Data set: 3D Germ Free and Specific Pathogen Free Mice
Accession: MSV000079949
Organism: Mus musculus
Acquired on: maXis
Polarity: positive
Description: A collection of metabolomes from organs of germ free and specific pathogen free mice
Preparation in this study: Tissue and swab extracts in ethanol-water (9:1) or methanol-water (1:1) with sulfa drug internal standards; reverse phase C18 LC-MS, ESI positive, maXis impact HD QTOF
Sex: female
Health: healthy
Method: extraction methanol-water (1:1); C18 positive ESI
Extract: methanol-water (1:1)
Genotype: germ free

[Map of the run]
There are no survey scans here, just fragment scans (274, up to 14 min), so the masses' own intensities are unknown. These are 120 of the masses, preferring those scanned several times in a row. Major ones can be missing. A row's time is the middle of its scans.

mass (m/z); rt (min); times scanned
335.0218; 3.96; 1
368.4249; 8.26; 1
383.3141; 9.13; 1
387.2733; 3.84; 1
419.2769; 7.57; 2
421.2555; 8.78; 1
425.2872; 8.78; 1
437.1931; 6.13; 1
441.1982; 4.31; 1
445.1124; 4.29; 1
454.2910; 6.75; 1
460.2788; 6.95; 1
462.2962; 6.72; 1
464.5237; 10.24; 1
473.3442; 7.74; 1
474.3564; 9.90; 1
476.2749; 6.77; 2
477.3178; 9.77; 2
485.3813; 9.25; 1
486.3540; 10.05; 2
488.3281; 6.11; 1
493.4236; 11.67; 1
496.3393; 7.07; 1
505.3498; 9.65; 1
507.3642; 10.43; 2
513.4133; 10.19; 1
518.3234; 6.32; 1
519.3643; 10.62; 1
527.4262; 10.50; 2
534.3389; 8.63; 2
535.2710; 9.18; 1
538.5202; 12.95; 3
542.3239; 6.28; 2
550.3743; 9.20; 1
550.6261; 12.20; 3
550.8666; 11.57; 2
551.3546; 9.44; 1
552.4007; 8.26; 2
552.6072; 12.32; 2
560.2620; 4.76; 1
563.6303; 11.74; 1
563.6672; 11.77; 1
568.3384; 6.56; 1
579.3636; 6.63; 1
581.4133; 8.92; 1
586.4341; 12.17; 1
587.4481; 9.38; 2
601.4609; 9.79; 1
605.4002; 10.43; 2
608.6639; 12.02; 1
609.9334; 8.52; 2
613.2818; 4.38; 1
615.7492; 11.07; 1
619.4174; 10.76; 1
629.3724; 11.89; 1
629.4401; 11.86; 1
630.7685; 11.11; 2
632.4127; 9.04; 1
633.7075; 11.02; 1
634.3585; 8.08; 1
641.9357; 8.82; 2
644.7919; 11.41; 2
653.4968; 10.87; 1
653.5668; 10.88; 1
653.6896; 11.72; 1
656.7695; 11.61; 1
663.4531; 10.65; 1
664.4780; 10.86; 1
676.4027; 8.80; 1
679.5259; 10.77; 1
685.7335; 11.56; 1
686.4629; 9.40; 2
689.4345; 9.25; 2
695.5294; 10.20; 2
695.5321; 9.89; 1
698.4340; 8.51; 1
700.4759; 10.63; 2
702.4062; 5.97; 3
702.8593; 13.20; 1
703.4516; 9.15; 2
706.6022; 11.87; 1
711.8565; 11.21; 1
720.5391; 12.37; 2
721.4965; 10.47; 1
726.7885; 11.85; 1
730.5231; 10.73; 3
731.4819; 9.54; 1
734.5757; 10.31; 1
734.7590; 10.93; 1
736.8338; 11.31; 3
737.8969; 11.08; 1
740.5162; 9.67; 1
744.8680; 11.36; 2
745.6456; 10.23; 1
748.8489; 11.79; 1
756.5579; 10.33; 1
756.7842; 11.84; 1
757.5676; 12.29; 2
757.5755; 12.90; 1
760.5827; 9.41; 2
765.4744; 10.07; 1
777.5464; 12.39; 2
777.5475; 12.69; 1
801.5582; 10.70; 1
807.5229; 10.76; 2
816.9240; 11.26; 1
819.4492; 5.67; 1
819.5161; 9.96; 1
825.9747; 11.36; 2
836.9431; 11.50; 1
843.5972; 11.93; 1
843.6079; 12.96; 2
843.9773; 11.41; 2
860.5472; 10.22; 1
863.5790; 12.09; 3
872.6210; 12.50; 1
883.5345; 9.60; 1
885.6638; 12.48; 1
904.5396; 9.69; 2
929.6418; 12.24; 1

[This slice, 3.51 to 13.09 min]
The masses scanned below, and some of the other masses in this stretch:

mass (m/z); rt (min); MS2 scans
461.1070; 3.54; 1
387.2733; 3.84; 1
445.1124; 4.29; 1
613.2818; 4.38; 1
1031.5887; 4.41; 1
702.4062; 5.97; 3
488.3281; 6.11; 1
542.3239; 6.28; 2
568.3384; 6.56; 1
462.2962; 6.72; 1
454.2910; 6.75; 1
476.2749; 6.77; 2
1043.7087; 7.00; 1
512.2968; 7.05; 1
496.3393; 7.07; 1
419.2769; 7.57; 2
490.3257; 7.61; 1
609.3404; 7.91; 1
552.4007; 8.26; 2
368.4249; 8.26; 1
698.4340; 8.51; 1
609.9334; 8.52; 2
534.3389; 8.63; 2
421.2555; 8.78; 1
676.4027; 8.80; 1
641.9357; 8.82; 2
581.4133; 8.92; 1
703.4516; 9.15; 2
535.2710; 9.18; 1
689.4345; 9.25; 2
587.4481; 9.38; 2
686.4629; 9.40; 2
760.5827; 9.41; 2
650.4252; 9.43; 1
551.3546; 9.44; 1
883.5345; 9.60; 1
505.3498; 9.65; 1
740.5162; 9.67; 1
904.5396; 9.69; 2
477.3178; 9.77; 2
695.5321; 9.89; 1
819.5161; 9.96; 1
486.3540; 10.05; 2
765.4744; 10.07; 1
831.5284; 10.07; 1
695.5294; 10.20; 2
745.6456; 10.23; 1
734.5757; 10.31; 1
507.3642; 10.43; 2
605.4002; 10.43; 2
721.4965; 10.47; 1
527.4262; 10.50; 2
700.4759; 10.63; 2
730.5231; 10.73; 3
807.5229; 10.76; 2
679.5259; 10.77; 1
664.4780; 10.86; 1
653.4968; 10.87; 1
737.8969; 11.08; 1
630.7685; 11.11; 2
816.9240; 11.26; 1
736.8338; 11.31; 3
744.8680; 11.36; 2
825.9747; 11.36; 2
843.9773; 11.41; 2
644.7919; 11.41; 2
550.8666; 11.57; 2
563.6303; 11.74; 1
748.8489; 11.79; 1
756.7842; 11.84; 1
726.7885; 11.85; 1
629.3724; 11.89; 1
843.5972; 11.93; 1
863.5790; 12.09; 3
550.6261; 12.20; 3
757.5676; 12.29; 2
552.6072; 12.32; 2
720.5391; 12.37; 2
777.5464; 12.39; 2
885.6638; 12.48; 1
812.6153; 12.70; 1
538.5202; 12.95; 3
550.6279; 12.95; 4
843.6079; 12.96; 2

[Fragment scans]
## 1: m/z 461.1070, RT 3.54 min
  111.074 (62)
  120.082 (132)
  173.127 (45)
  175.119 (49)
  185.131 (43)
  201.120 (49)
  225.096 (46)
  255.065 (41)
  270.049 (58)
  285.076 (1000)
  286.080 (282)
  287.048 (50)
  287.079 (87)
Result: Precursor loses C6H8O6 to 285.076. By mass alone: 120.082 C8H10N+.

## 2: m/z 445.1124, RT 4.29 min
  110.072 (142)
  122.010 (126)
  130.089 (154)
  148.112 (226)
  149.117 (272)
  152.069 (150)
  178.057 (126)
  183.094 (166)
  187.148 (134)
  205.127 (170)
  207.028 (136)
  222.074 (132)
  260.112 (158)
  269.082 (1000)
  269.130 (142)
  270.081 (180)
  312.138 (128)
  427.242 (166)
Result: Ion formula probably C22H21O10+. This scan alone may not settle the call. Some main peaks are unassigned, so the spectrum may be mixed.

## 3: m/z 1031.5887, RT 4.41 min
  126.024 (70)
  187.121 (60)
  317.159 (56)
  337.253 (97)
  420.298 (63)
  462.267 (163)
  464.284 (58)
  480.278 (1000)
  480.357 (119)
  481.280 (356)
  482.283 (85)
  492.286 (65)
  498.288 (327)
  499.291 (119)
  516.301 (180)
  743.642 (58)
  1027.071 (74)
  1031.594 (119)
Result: Composition C52H91N2O14S2+; not identified further.

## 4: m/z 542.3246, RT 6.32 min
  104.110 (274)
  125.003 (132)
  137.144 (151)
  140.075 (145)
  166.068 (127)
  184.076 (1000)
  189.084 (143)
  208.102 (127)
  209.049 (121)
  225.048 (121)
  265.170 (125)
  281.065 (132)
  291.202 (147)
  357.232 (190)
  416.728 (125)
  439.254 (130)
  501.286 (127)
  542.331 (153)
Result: Composition C28H49NO7P+; not identified further. This scan alone may not settle the call.

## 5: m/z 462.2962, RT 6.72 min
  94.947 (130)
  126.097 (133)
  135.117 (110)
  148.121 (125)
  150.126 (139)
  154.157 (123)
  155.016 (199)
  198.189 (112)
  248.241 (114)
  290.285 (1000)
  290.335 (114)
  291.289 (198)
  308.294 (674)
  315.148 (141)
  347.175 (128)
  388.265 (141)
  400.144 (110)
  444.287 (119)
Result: Ion formula probably C23H45NO6P+. This scan alone may not settle the call.

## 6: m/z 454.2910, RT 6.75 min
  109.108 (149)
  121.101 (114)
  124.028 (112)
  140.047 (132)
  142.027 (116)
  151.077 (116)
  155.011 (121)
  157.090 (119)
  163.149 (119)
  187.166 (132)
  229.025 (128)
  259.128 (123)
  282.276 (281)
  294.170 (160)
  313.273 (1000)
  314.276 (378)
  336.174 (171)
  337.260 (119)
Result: LPE 16:0, C21H44NO7P, [M+H]+; lysophosphatidylethanolamine by its class-specific fragments.
Annotated peaks:
  m/z 313.273 C19H37O3+ (C2H8NO4P lost)
  m/z 163.149 C12H19+
  m/z 155.011 C3H8O5P+
  m/z 142.027 C2H9NO4P+
  m/z 140.047 C3H11NO3P+
  m/z 121.101 C9H13+

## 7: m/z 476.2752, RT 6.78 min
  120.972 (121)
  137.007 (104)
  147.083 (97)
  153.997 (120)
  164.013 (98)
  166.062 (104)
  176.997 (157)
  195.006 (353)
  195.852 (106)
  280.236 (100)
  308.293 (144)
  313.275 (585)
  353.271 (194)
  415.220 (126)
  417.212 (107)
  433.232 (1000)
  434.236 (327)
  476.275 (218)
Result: Appears at about the same time as scan 6, and together they fit one molecule, C21H44NO7P, as [M+H]+ there and [M+Na]+ here. Tentatively the lipid LPE 16:0 (C21H44NO7P, [M+Na]+).
Annotated peaks:
  m/z 476.275 C21H44NNaO7P+ precursor
  m/z 433.232 C19H39NaO7P+ (C2H5N lost)
  m/z 415.220 C19H37NaO6P+ (C2H7NO lost)
  m/z 313.275 C19H37O3+ (C2H7NNaO4P lost)

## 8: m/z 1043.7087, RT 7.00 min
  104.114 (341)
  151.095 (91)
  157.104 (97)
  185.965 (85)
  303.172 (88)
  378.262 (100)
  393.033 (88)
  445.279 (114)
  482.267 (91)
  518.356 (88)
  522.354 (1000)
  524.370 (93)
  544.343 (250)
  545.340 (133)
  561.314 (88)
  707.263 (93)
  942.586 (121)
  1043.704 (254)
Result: Ion formula probably C52H105N2O14P2+. This ion alone may not settle the call. Some main peaks are unassigned, so the spectrum may be mixed.

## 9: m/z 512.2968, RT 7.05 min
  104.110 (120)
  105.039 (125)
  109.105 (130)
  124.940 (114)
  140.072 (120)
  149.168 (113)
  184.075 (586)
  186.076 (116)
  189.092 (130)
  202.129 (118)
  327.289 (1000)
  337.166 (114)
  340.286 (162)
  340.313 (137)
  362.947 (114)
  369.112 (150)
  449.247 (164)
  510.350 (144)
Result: Ion formula probably C23H47NO9P+. This scan alone may not settle the call.
Annotated peaks:
  m/z 340.286 C20H38NO3+ (C3H9O6P lost)
  m/z 327.289 C20H39O3+ (C3H8NO6P lost)
  m/z 186.076 C8H12NO4+
  m/z 184.075 C12H10NO+

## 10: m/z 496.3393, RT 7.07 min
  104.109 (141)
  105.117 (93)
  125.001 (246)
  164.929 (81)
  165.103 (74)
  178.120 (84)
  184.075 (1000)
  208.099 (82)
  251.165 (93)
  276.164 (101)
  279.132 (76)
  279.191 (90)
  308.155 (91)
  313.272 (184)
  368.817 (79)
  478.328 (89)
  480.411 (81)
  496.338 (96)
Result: Composition C24H51NO7P+; not identified further. Likely class: Glycerophospholipids.
Annotated peaks:
  m/z 496.338 C24H51NO7P+ precursor
  m/z 478.328 C24H49NO6P+ (H2O lost)
  m/z 313.272 C19H37O3+ (C5H14NO4P lost)
  m/z 251.165 C15H23O3+
  m/z 184.075 C12H10NO+

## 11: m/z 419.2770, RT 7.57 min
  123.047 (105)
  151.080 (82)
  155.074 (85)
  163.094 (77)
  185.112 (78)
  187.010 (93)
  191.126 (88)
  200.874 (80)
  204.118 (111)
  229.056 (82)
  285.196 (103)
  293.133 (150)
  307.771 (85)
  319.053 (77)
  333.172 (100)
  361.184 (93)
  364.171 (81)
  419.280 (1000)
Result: Ion formula probably C25H39O5+. This scan alone may not settle the call.

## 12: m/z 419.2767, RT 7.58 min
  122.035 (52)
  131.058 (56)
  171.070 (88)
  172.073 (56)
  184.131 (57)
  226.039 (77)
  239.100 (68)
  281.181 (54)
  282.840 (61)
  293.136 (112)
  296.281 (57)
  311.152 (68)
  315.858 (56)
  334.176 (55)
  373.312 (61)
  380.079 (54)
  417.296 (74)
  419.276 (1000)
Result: Ion formula probably C25H39O5+. This scan alone may not settle the call.

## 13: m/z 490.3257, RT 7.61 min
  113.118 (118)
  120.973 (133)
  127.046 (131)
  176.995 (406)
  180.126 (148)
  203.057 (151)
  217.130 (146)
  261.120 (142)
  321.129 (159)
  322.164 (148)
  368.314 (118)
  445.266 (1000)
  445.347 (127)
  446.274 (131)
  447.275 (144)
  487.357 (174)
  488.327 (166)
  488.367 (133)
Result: Ion formula probably C23H50NNaO6P+. This scan alone may not settle the call.

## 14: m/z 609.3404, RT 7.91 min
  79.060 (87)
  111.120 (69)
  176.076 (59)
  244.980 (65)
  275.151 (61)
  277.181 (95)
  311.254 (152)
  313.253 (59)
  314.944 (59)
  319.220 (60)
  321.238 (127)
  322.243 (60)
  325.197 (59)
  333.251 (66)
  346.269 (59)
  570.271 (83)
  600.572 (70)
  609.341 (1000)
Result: Ion formula probably C34H50NaO8+. This ion alone may not settle the call.

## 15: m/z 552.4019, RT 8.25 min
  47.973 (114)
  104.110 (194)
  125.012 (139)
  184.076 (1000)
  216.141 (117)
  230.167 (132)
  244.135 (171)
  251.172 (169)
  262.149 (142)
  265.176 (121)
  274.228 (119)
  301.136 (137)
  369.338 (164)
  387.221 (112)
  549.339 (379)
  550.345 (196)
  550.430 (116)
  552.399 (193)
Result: Likely formula C28H58NO7P ([M+H]+, ion C28H59NO7P+).

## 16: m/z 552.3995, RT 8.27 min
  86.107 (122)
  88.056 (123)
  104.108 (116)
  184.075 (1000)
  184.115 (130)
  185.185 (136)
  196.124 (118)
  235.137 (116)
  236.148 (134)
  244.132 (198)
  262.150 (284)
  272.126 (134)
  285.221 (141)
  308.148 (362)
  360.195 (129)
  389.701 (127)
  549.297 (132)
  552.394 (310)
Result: LPC 20:0, C28H58NO7P, [M+H]+; lysophosphatidylcholine by its class-specific fragments.
Annotated peaks:
  m/z 285.221 C20H29O+
  m/z 272.126 C9H23NO6P+
  m/z 184.075 C12H10NO+
  m/z 104.108 C5H14NO+

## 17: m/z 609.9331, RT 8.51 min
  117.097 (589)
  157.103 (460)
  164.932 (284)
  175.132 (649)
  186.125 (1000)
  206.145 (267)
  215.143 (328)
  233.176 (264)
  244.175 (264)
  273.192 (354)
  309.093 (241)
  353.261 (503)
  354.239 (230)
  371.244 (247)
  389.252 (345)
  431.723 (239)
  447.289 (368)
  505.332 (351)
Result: Not annotated.

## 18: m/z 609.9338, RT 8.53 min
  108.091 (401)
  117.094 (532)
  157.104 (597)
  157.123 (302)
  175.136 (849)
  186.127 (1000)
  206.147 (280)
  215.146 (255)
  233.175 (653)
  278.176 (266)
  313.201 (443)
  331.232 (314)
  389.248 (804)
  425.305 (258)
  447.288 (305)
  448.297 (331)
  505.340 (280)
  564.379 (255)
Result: By mass alone: 157.123 C9H17O2+.

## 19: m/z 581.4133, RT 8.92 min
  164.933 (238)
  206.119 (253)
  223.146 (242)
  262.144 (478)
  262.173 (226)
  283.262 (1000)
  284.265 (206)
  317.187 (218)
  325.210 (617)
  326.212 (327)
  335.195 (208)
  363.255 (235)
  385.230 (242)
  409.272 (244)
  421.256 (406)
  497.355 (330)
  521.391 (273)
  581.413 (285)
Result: Precursor loses C2H4O2 to 521.391.

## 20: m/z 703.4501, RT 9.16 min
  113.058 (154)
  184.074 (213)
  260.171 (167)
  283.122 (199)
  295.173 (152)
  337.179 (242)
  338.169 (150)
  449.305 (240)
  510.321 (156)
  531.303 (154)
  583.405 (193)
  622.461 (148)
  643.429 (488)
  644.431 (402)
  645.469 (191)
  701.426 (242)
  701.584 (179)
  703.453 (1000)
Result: Precursor loses C2H4O2 to 643.429.

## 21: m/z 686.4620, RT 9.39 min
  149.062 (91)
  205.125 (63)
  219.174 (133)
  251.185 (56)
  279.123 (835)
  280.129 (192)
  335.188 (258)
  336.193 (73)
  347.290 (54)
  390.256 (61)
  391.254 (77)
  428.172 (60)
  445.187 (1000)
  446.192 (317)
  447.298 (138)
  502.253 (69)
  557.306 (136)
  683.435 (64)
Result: Composition C40H64NO8+; not identified further. Likely class: Benzene and substituted derivatives.
Annotated peaks:
  m/z 447.298 C26H41NO5+•
  m/z 445.187 C24H29O8+
  m/z 335.188 C22H25NO2+•
  m/z 280.129 C15H20O5+•
  m/z 279.123 C15H19O5+
  m/z 251.185 C12H27O5+
  m/z 219.174 C15H23O+

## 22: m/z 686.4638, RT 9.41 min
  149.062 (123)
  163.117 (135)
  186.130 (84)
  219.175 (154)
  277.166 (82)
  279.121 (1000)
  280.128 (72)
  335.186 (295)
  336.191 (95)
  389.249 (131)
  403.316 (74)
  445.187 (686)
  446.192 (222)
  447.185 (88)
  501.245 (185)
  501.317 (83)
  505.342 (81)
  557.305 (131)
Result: Likely formula C40H60O8 ([M+NH4]+, ion C40H64NO8+). Likely class: Benzene and substituted derivatives. This scan alone may not settle the call.
Annotated peaks:
  m/z 445.187 C24H29O8+
  m/z 335.186 C19H27O5+
  m/z 279.121 C15H19O5+
  m/z 277.166 C13H25O6+
  m/z 219.175 C15H23O+

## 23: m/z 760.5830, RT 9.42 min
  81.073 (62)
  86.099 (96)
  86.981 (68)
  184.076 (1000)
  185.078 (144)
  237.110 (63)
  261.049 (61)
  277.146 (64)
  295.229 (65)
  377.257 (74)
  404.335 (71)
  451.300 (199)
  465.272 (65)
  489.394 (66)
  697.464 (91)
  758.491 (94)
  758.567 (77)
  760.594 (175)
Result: Probably PC 34:1, C42H82NO8P, as [M+H]+.
Annotated peaks:
  m/z 404.335 C22H46NO5+
  m/z 184.076 C12H10NO+

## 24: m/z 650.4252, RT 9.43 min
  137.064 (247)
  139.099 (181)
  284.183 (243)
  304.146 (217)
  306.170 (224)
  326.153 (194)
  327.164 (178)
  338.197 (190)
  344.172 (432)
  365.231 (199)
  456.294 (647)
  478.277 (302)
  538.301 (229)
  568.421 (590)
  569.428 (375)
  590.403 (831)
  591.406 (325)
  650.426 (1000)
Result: Ion formula probably C36H60NO9+.
Annotated peaks:
  m/z 650.426 C36H60NO9+ precursor
  m/z 590.403 C34H56NO7+ (C2H4O2 lost)
  m/z 568.421 C32H58NO7+ (C4H2O2 lost)
  m/z 538.301 C28H44NO9+ (C8H16 lost)
  m/z 478.277 C26H40NO7+ (C10H20O2 lost)
  m/z 456.294 C24H42NO7+ (C12H18O2 lost)
  m/z 365.231 C21H33O5+
  m/z 344.172 C16H26NO7+
  m/z 338.197 C18H28NO5+
  m/z 327.164 C13H27O9+
  m/z 326.153 C23H20NO+
  m/z 306.170 C17H24NO4+
  m/z 304.146 C21H20O2+•

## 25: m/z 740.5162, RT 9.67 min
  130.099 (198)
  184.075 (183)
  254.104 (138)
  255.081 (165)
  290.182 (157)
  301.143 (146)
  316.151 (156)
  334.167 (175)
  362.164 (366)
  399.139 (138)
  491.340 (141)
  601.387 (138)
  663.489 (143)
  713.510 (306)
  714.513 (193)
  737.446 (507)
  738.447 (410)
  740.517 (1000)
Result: Ion formula probably C41H75NO8P+. This scan alone may not settle the call.
Annotated peaks:
  m/z 740.517 C41H75NO8P+ precursor
  m/z 713.510 C40H74O8P+ (HCN lost)
  m/z 601.387 C32H58O8P+ (C9H17N lost)
  m/z 334.167 C19H27O3P+•
  m/z 316.151 C11H27NO7P+
  m/z 255.081 C19H11O+
  m/z 254.104 C12H16NO5+
  m/z 184.075 C12H10NO+

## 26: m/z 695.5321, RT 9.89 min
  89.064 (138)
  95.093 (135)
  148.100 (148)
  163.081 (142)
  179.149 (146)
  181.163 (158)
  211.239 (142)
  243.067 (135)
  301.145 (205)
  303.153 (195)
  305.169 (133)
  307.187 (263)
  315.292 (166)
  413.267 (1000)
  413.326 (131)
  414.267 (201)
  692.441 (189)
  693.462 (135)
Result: No confident match or formula.

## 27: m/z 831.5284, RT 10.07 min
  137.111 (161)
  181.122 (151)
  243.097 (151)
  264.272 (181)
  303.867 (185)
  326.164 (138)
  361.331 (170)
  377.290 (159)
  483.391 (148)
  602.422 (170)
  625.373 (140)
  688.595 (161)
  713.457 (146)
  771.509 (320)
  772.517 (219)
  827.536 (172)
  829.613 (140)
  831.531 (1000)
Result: Ion formula probably C46H81KO8P+. This ion alone may not settle the call.

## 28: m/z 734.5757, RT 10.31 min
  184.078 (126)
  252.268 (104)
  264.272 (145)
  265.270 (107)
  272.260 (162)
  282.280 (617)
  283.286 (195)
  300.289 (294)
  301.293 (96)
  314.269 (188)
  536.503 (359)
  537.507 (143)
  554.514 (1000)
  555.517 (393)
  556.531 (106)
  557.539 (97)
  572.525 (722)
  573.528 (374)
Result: [M+H]+ of C40H79NO10. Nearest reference: HexCer 34:0;O4; the fit is partial.
Annotated peaks:
  m/z 573.528 C38H69O3+
  m/z 554.514 C34H68NO4+ (C6H12O6 lost)
  m/z 536.503 C34H66NO3+ (C6H14O7 lost)
  m/z 314.269 C18H36NO3+
  m/z 300.289 C18H38NO2+
  m/z 282.280 C18H36NO+
  m/z 272.260 C16H34NO2+

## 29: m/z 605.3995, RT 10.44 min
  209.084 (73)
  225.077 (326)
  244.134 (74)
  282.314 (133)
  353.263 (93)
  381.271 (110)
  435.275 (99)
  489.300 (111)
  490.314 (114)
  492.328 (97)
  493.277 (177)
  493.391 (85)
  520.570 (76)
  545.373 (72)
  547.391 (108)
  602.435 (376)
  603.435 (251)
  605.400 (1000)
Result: Unknown.

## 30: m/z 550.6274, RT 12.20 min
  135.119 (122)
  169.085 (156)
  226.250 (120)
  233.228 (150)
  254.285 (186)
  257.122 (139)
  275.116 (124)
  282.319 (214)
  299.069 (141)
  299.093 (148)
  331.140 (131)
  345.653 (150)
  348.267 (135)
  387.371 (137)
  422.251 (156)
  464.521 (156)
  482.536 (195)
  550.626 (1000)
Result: Ion formula probably C38H80N+. Some main peaks are unassigned, so the spectrum may be mixed.

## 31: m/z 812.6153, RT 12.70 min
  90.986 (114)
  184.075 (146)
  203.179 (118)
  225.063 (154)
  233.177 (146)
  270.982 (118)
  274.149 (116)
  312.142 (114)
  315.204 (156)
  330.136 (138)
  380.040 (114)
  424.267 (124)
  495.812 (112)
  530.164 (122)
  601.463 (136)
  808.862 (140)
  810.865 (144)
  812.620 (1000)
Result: Tentatively the lipid PC 38:3 (C46H86NO8P, [M+H]+).

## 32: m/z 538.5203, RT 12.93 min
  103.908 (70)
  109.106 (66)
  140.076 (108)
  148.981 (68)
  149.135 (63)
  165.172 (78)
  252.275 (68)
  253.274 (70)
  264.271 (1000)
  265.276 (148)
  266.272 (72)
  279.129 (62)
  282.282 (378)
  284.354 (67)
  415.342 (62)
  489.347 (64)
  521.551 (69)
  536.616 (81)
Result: Composition C34H68NO3+; not identified further.

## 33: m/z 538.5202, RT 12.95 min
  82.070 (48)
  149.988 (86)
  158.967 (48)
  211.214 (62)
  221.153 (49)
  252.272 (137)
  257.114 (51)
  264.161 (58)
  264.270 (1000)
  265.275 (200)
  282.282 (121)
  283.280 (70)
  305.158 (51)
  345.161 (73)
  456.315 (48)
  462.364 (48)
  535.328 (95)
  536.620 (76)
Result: Tentatively the lipid Cer 34:1;O2 (C34H67NO3, [M+H]+).
Annotated peaks:
  m/z 264.270 C18H34N+
  m/z 221.153 C14H21O2+

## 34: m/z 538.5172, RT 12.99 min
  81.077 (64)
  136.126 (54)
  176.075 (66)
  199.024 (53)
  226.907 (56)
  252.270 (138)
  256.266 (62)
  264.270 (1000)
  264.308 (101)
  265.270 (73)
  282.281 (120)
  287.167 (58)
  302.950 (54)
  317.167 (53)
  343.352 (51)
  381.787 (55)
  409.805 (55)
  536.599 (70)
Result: ceramide; Cer 18:1;O2/16:0; C34H67NO3; [M+H]+.
Annotated peaks:
  m/z 264.270 C18H34N+
  m/z 252.270 C17H34N+

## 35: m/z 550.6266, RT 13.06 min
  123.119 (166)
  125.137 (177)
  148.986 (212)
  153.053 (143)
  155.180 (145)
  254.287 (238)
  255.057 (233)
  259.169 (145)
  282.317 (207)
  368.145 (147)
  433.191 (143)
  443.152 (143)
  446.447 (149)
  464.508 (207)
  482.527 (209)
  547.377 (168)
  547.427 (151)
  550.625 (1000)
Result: Ion formula probably C38H80N+. Some main peaks are unassigned, so the spectrum may be mixed.

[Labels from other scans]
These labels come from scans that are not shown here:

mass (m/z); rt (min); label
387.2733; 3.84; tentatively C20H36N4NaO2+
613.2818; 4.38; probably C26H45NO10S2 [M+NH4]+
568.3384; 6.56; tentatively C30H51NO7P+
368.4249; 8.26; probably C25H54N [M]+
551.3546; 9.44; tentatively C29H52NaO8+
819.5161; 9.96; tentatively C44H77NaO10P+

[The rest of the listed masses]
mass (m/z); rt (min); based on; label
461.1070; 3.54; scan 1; unlabelled
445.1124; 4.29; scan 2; tentatively C22H21O10+ (the spectrum may be mixed)
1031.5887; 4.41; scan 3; C52H91N2O14S2+
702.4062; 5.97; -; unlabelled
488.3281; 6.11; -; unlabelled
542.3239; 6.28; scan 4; probably C28H49NO7P+
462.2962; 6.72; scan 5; tentatively C23H45NO6P+
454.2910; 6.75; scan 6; LPE 16:0, C21H44NO7P [M+H]+
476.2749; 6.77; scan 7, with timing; probably [M+Na]+ of the molecule that gives 454.2910 (LPE 16:0)
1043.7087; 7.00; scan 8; tentatively C52H105N2O14P2+ (the spectrum may be mixed)
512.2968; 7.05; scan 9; tentatively C23H47NO9P+
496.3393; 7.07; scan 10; C24H51NO7P+
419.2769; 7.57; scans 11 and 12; tentatively C25H39O5+
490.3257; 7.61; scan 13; tentatively C23H50NNaO6P+
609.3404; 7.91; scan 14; tentatively C34H50NaO8+
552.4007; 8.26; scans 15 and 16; LPC 20:0, C28H58NO7P [M+H]+
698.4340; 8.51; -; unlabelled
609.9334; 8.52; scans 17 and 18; unlabelled
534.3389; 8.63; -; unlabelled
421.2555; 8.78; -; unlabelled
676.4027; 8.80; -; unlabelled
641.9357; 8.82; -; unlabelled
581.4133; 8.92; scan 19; unlabelled
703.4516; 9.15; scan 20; unlabelled
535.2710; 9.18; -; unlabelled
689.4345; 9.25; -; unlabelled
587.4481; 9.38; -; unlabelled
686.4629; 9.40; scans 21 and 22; probably C40H60O8 [M+NH4]+
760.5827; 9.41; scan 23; likely PC 34:1, C42H82NO8P [M+H]+
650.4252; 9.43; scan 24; tentatively C36H60NO9+
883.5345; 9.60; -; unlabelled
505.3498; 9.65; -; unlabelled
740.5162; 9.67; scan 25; tentatively C41H75NO8P+
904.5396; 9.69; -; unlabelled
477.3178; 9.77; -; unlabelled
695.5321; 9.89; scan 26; unlabelled
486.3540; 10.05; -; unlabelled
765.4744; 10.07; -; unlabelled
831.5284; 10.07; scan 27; tentatively C46H81KO8P+
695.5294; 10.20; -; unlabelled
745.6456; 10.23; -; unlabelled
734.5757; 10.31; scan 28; tentatively HexCer 34:0;O4 or an isomer, C40H79NO10 [M+H]+
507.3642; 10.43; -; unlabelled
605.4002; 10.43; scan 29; unlabelled
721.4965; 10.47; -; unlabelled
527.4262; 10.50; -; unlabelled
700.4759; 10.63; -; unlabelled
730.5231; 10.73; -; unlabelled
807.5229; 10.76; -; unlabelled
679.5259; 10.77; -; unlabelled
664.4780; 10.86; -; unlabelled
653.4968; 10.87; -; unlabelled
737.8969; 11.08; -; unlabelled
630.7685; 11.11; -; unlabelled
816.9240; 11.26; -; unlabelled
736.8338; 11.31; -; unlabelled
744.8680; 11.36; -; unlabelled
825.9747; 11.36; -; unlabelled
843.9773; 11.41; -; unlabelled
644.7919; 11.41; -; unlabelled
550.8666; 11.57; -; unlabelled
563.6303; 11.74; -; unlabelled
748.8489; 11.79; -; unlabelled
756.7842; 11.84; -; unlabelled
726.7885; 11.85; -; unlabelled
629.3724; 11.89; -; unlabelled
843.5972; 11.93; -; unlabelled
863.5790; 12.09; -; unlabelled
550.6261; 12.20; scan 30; tentatively C38H80N+ (the spectrum may be mixed)
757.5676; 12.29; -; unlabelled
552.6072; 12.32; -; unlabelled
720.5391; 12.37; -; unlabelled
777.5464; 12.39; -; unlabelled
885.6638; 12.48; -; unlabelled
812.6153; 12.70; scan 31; tentatively PC 38:3, C46H86NO8P [M+H]+
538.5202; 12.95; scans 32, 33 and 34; Cer 18:1;O2/16:0, C34H67NO3 [M+H]+
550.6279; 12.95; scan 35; tentatively C38H80N+ (the spectrum may be mixed)
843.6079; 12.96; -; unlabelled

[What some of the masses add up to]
- At 6.75 min, 2 masses probably come from one molecule, LPE 16:0 (C21H44NO7P): 454.2910 [M+H]+ and 476.2749 [M+Na]+.